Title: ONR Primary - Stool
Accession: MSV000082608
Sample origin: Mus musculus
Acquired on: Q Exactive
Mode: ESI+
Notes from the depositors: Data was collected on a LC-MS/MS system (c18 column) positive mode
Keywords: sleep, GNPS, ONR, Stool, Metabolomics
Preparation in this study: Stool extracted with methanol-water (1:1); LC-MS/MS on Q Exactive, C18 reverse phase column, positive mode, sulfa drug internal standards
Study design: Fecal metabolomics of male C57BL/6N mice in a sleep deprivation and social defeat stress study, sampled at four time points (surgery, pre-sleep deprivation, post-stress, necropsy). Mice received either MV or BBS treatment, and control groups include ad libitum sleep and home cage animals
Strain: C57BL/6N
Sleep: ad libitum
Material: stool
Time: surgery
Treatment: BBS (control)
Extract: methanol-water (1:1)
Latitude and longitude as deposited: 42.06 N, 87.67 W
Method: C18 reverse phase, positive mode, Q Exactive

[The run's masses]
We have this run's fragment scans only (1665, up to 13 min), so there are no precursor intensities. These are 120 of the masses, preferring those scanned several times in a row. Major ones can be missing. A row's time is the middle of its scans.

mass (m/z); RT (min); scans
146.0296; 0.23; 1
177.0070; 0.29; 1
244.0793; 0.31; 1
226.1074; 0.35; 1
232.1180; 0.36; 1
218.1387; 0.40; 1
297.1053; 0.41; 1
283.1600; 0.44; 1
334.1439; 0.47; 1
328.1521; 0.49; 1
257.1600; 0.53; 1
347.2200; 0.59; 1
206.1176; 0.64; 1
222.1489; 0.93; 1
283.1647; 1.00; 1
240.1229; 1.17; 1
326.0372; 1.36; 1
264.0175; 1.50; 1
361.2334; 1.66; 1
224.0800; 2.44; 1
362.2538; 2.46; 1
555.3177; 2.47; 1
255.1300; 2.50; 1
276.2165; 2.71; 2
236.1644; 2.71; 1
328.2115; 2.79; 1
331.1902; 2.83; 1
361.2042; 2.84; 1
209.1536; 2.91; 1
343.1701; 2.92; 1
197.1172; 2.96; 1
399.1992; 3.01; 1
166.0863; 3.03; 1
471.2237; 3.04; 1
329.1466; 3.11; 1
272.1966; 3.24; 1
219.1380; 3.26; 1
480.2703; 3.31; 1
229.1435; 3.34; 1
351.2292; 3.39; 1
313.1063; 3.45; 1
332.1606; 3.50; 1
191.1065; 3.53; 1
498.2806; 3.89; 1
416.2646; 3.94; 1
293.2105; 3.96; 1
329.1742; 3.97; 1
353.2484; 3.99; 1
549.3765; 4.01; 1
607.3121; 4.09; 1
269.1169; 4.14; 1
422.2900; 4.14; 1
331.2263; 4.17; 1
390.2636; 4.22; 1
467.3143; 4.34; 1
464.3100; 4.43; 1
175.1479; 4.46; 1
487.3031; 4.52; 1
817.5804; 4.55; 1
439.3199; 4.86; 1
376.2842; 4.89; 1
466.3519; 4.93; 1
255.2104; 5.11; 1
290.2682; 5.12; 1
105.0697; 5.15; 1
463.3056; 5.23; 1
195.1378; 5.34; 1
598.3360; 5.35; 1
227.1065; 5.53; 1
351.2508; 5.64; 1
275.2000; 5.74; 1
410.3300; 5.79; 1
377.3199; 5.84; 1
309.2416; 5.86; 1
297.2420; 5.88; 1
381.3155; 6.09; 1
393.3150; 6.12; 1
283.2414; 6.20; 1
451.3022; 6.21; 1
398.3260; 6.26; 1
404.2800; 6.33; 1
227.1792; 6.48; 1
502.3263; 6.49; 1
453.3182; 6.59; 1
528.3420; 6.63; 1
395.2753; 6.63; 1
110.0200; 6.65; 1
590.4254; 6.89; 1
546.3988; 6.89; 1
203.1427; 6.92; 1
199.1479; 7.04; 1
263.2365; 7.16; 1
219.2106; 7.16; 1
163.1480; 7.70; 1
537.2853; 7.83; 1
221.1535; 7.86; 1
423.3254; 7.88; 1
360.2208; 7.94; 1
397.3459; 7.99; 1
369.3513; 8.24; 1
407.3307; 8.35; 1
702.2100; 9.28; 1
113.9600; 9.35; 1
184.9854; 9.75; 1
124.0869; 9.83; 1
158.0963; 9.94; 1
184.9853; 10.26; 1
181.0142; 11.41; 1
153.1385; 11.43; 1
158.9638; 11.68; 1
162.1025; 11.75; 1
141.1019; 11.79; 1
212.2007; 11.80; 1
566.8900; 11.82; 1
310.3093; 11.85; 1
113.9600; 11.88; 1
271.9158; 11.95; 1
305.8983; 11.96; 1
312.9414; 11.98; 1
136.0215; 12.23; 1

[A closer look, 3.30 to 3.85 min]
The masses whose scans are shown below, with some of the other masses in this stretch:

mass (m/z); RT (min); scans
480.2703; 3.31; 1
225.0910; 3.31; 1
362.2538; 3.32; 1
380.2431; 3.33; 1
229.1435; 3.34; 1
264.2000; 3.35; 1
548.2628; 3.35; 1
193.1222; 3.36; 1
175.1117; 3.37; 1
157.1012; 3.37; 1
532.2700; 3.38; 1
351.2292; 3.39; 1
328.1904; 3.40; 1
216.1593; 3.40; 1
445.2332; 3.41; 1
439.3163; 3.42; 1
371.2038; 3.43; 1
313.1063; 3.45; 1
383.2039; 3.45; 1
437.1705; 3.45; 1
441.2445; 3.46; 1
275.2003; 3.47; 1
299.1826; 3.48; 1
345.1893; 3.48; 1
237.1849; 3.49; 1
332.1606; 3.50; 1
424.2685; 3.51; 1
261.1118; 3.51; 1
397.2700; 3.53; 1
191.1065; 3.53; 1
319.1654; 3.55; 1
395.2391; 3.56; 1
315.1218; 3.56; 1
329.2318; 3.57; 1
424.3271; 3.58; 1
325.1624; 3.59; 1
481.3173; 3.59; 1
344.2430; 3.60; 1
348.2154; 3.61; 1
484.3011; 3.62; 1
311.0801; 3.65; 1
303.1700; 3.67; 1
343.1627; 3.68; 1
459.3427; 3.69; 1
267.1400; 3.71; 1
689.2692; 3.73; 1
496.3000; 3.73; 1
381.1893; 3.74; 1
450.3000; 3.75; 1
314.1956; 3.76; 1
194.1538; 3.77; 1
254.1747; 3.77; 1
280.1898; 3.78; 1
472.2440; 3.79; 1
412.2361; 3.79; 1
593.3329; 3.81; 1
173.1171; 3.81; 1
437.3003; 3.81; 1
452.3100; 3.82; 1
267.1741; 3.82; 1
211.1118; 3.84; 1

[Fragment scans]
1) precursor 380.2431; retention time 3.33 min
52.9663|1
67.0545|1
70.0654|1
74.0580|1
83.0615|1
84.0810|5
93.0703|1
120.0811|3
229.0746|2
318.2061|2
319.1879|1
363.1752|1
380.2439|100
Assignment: Candidate ion formulas, none certain: C21H34NO5+ 0.61. If C21H34NO5+: assigned product ions: 318.2061 C19H28NO3+, 120.0811 C8H10N+, 93.0703 C7H9+, 84.0810 C5H10N+, 70.0654 C4H8N+, 67.0545 C5H7+.

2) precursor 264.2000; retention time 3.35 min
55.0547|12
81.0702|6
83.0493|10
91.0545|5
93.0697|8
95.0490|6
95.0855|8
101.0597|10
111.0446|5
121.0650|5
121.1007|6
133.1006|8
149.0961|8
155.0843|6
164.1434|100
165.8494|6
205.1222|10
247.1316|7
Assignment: Small ions: 55.0547 C4H7+.

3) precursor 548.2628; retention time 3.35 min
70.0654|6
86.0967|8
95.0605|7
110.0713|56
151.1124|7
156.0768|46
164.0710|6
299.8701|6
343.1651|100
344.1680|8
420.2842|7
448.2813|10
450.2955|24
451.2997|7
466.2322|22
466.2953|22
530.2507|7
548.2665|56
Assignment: Small ions: 156.0768 C6H10N3O2+, 110.0713 C5H8N3+, 95.0605 C5H7N2+, 86.0967 C5H12N+, 70.0654 C4H8N+. Candidate ion formulas, none certain: C24H42N3O9S+ 0.31.

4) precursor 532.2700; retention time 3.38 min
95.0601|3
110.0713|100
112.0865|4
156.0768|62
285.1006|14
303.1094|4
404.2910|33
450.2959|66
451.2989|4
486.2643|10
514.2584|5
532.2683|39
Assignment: Small ions: 156.0768 C6H10N3O2+, 110.0713 C5H8N3+. Candidate ion formulas, none certain: C24H42N3O8S+ 0.10.

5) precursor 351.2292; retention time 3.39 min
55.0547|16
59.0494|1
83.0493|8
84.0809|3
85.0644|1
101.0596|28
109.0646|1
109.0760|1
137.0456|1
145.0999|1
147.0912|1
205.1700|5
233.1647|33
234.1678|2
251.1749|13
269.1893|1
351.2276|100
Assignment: Small ions: 101.0596 C5H9O2+, 84.0809 C5H10N+, 83.0493 C5H7O+, 55.0547 C4H7+.

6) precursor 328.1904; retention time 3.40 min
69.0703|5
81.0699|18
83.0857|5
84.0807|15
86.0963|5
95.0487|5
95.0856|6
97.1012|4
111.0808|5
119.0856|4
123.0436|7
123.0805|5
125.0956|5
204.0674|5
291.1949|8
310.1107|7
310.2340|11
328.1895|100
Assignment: Tentative composition C20H26NO3+. (p = 0.77).
Peaks: 69.0703 = C5H9+; 81.0699 = C6H9+; 83.0857 = C6H11+; 84.0807 = C5H10N+; 86.0963 = C5H12N+; 95.0487 = C6H7O+; 95.0856 = C7H11+; 97.1012 = C7H13+; 111.0808 = C7H11O+; 119.0856 = C9H11+; 123.0436 = C7H7O2+; 123.0805 = C8H11O+; 125.0956 = C8H13O+; 328.1895 = precursor

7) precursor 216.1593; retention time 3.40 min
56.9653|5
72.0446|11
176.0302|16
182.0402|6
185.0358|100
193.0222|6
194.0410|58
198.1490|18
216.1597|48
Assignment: The ion is C11H22NO3+. This scan alone may not settle the call. Much of the strong signal is not assigned to this ion.

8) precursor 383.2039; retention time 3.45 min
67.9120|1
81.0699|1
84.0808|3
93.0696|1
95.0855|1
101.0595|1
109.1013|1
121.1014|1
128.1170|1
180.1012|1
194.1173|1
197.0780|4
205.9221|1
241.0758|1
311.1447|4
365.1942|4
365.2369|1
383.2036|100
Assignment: Precursor loses H2O to 365.1942. Small ions: 121.1014 C9H13+, 109.1013 C8H13+, 101.0595 C5H9O2+, 95.0855 C7H11+, 93.0696 C7H9+, 84.0808 C5H10N+, 81.0699 C6H9+.

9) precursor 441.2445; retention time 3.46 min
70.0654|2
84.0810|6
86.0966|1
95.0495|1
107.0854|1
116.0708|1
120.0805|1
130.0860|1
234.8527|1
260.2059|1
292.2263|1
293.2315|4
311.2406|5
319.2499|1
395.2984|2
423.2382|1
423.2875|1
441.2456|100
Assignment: Small ions: 130.0860 C6H12NO2+, 120.0805 C8H10N+, 116.0708 C5H10NO2+, 107.0854 C8H11+, 95.0495 C6H7O+, 86.0966 C5H12N+, 84.0810 C5H10N+, 70.0654 C4H8N+.

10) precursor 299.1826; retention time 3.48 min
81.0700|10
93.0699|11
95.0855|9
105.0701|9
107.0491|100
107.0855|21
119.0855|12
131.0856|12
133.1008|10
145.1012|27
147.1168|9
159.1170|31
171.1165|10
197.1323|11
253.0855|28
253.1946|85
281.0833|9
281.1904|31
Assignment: Small ions: 171.1165 C13H15+, 159.1170 C12H15+, 147.1168 C11H15+, 145.1012 C11H13+, 133.1008 C10H13+, 131.0856 C10H11+, 119.0855 C9H11+, 107.0855 C8H11+, 105.0701 C8H9+, 95.0855 C7H11+, 93.0699 C7H9+, 81.0700 C6H9+.

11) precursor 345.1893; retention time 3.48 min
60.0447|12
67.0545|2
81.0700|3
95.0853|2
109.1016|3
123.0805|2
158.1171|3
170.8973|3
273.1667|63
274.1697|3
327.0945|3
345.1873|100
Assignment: Ion C15H30NaO7+, likely [M+Na]+ of C15H30O7; structure open. This scan alone may not settle the call. (p = 0.77).
Peaks: 81.0700 = C6H9+; 109.1016 = C8H13+; 273.1667 = C12H26NaO5+ (C3H4O2 lost); 345.1873 = precursor
Candidates for C15H30O7 [M+Na]+, with the chance of each: CC(O)COC(C)COC(C)COC(C)COCCC(=O)O 0.16; CC(O)COC(C)COC(C)COC(C)COC(C)C(=O)O (in silico) 0.09; CCCCOCCOCCOCCOCCOCCC(=O)O 0.05; other 0.70

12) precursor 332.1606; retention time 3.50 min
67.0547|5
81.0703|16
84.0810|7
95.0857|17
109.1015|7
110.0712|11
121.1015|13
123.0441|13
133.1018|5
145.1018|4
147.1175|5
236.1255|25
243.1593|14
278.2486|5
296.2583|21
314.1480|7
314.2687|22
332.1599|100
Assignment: Tentative composition C17H22N3O4+. This scan alone may not settle the call. (p = 0.82).
Peaks: 67.0547 = C5H7+; 81.0703 = C6H9+; 84.0810 = C5H10N+; 95.0857 = C7H11+; 109.1015 = C8H13+; 110.0712 = C5H8N3+; 121.1015 = C9H13+; 123.0441 = C7H7O2+; 133.1018 = C10H13+; 145.1018 = C11H13+; 147.1175 = C11H15+; 332.1599 = precursor
Candidates for C17H21N3O4 [M+H]+, with the chance of each: COc1cc(C=CCNC(Cc2cncn2C)C(=O)O)ccc1O 0.11; other 0.89

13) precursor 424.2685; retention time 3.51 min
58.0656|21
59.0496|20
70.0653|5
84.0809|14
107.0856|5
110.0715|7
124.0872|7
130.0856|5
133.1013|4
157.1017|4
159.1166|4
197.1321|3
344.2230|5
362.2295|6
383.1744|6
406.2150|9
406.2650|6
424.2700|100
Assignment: Candidate ion formulas, none certain: C23H38NO6+ 0.67. If C23H38NO6+: assigned product ions: 344.2230 C21H30NO3+, 197.1321 C15H17+, 159.1166 C12H15+, 157.1017 C12H13+, 133.1013 C10H13+, 107.0856 C8H11+, 59.0496 C3H7O+.

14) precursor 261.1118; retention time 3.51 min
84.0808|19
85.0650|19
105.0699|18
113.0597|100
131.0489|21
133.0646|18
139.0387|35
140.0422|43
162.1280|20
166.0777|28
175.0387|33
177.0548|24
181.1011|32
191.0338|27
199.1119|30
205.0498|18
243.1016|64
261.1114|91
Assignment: Precursor loses H2O to 243.1016, C4H8 to 205.0498. Small ions: 139.0387 C7H7O3+, 113.0597 C6H9O2+, 105.0699 C8H9+, 85.0650 C5H9O+, 84.0808 C5H10N+.

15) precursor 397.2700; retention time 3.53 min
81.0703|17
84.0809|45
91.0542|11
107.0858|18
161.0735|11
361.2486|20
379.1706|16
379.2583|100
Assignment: Precursor loses 2 H2O to 361.2486. Candidate ion formulas, none certain: C21H37N2O5+ 0.88. If right, neutral C21H36N2O5, [M+H]+. If C21H37N2O5+: assigned product ions: 379.2583 C21H35N2O4+, 361.2486 C21H33N2O3+, 107.0858 C8H11+, 91.0542 C7H7+, 84.0809 C5H10N+, 81.0703 C6H9+.

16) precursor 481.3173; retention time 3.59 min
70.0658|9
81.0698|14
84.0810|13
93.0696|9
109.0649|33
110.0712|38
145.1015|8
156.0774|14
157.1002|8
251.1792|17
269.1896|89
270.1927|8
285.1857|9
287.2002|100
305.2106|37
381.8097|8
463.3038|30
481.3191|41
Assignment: Small ions: 145.1015 C11H13+, 110.0712 C5H8N3+, 109.0649 C7H9O+, 93.0696 C7H9+, 84.0810 C5H10N+, 81.0698 C6H9+. Candidate ion formulas, none certain: C28H41N4O3+ 0.27.

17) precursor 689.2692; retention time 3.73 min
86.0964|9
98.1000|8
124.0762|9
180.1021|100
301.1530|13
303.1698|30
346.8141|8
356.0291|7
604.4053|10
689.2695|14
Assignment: Tentative composition C35H42N2NaO11+. Another ion of the same compound would help confirm this. (p = 0.69).
Peaks: 86.0964 = C5H12N+; 124.0762 = C7H10NO+; 180.1021 = C10H14NO2+; 301.1530 = C15H22N2NaO3+; 303.1698 = C17H23N2O3+; 689.2695 = precursor

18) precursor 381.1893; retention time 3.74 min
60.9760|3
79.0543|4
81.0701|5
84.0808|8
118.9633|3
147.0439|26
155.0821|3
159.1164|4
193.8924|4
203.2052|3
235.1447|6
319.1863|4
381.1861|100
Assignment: Small ions: 159.1164 C12H15+, 84.0808 C5H10N+, 81.0701 C6H9+, 79.0543 C6H7+.

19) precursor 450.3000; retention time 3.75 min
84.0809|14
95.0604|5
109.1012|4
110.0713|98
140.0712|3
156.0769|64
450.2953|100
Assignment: Small ions: 156.0769 C6H10N3O2+, 110.0713 C5H8N3+, 95.0604 C5H7N2+, 84.0809 C5H10N+.

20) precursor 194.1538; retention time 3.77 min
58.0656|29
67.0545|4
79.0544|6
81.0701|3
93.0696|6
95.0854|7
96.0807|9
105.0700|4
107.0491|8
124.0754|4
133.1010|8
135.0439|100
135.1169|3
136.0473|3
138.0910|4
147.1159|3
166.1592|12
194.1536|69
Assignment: Tentative composition C12H20NO+.

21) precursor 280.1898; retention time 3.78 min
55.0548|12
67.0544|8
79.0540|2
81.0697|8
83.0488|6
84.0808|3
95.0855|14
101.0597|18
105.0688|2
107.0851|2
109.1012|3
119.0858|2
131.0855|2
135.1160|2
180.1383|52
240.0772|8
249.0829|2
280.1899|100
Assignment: Tentative composition C16H26NO3+. (p = 0.78).
Peaks: 55.0548 = C4H7+; 67.0544 = C5H7+; 81.0697 = C6H9+; 83.0488 = C5H7O+; 84.0808 = C5H10N+; 95.0855 = C7H11+; 101.0597 = C5H9O2+; 109.1012 = C8H13+; 135.1160 = C10H15+; 180.1383 = C11H18NO+; 280.1899 = precursor

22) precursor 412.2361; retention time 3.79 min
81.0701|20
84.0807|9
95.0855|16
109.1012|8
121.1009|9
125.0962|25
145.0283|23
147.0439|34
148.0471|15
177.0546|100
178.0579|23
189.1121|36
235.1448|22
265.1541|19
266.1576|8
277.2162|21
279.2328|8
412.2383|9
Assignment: Small ions: 125.0962 C8H13O+, 121.1009 C9H13+, 109.1012 C8H13+, 95.0855 C7H11+, 84.0807 C5H10N+, 81.0701 C6H9+.

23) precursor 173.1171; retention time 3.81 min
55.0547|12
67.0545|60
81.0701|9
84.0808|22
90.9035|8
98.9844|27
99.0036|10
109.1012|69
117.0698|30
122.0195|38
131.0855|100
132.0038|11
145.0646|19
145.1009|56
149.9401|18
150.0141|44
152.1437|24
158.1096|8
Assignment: Precursor loses CH2O2 + H2O to 109.1012. Small ions: 109.1012 C8H13+, 81.0701 C6H9+, 67.0545 C5H7+, 55.0547 C4H7+.

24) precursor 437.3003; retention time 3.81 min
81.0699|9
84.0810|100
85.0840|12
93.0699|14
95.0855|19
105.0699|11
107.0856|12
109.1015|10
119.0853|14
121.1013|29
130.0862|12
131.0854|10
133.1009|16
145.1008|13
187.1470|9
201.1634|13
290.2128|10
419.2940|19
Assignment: Small ions: 145.1008 C11H13+, 133.1009 C10H13+, 131.0854 C10H11+, 130.0862 C6H12NO2+, 121.1013 C9H13+, 119.0853 C9H11+, 109.1015 C8H13+, 107.0856 C8H11+, 105.0699 C8H9+, 95.0855 C7H11+, 93.0699 C7H9+, 84.0810 C5H10N+, 81.0699 C6H9+. Candidate ion formulas, none certain: C24H41N2O5+ 0.47.

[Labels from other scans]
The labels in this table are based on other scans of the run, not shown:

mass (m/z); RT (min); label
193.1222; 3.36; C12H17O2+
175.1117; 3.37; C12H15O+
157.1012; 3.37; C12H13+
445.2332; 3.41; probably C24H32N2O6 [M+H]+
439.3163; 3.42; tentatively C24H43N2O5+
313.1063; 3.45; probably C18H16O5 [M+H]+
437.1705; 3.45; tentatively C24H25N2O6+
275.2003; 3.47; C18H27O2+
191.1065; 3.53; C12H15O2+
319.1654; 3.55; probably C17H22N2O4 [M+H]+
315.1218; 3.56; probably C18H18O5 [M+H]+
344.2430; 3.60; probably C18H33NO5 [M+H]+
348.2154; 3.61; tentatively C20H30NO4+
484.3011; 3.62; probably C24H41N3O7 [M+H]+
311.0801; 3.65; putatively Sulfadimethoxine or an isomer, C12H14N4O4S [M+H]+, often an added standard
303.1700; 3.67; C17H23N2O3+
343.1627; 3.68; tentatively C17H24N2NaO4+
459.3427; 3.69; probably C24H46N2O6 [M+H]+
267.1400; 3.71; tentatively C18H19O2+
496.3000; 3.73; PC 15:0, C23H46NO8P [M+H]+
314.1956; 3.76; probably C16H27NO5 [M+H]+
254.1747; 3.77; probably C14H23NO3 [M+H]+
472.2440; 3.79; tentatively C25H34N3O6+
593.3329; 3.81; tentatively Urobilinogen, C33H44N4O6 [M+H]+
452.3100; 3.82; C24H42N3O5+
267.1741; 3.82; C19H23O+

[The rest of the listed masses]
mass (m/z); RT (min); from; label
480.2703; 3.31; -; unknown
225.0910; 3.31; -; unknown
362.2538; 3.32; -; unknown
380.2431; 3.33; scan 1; unknown
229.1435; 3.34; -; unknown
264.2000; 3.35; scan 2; unknown
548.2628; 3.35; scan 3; unknown
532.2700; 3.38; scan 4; unknown
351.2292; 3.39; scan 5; unknown
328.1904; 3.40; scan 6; tentatively C20H26NO3+
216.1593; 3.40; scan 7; probably C11H22NO3+ (the spectrum may be mixed)
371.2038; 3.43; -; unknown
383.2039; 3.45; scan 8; unknown
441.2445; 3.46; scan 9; unknown
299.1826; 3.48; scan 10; unknown
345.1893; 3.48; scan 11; probably C15H30O7 [M+Na]+
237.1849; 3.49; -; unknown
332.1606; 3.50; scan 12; tentatively C17H22N3O4+
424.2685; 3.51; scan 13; unknown
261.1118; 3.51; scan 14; unknown
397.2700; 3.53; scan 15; unknown
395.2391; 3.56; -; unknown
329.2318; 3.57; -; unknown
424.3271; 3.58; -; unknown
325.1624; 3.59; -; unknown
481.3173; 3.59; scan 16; unknown
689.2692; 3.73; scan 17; tentatively C35H42N2NaO11+
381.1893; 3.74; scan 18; unknown
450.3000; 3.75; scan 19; unknown
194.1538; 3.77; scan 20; tentatively C12H20NO+
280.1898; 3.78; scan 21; tentatively C16H26NO3+
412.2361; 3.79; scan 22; unknown
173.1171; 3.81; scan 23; unknown
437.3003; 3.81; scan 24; unknown
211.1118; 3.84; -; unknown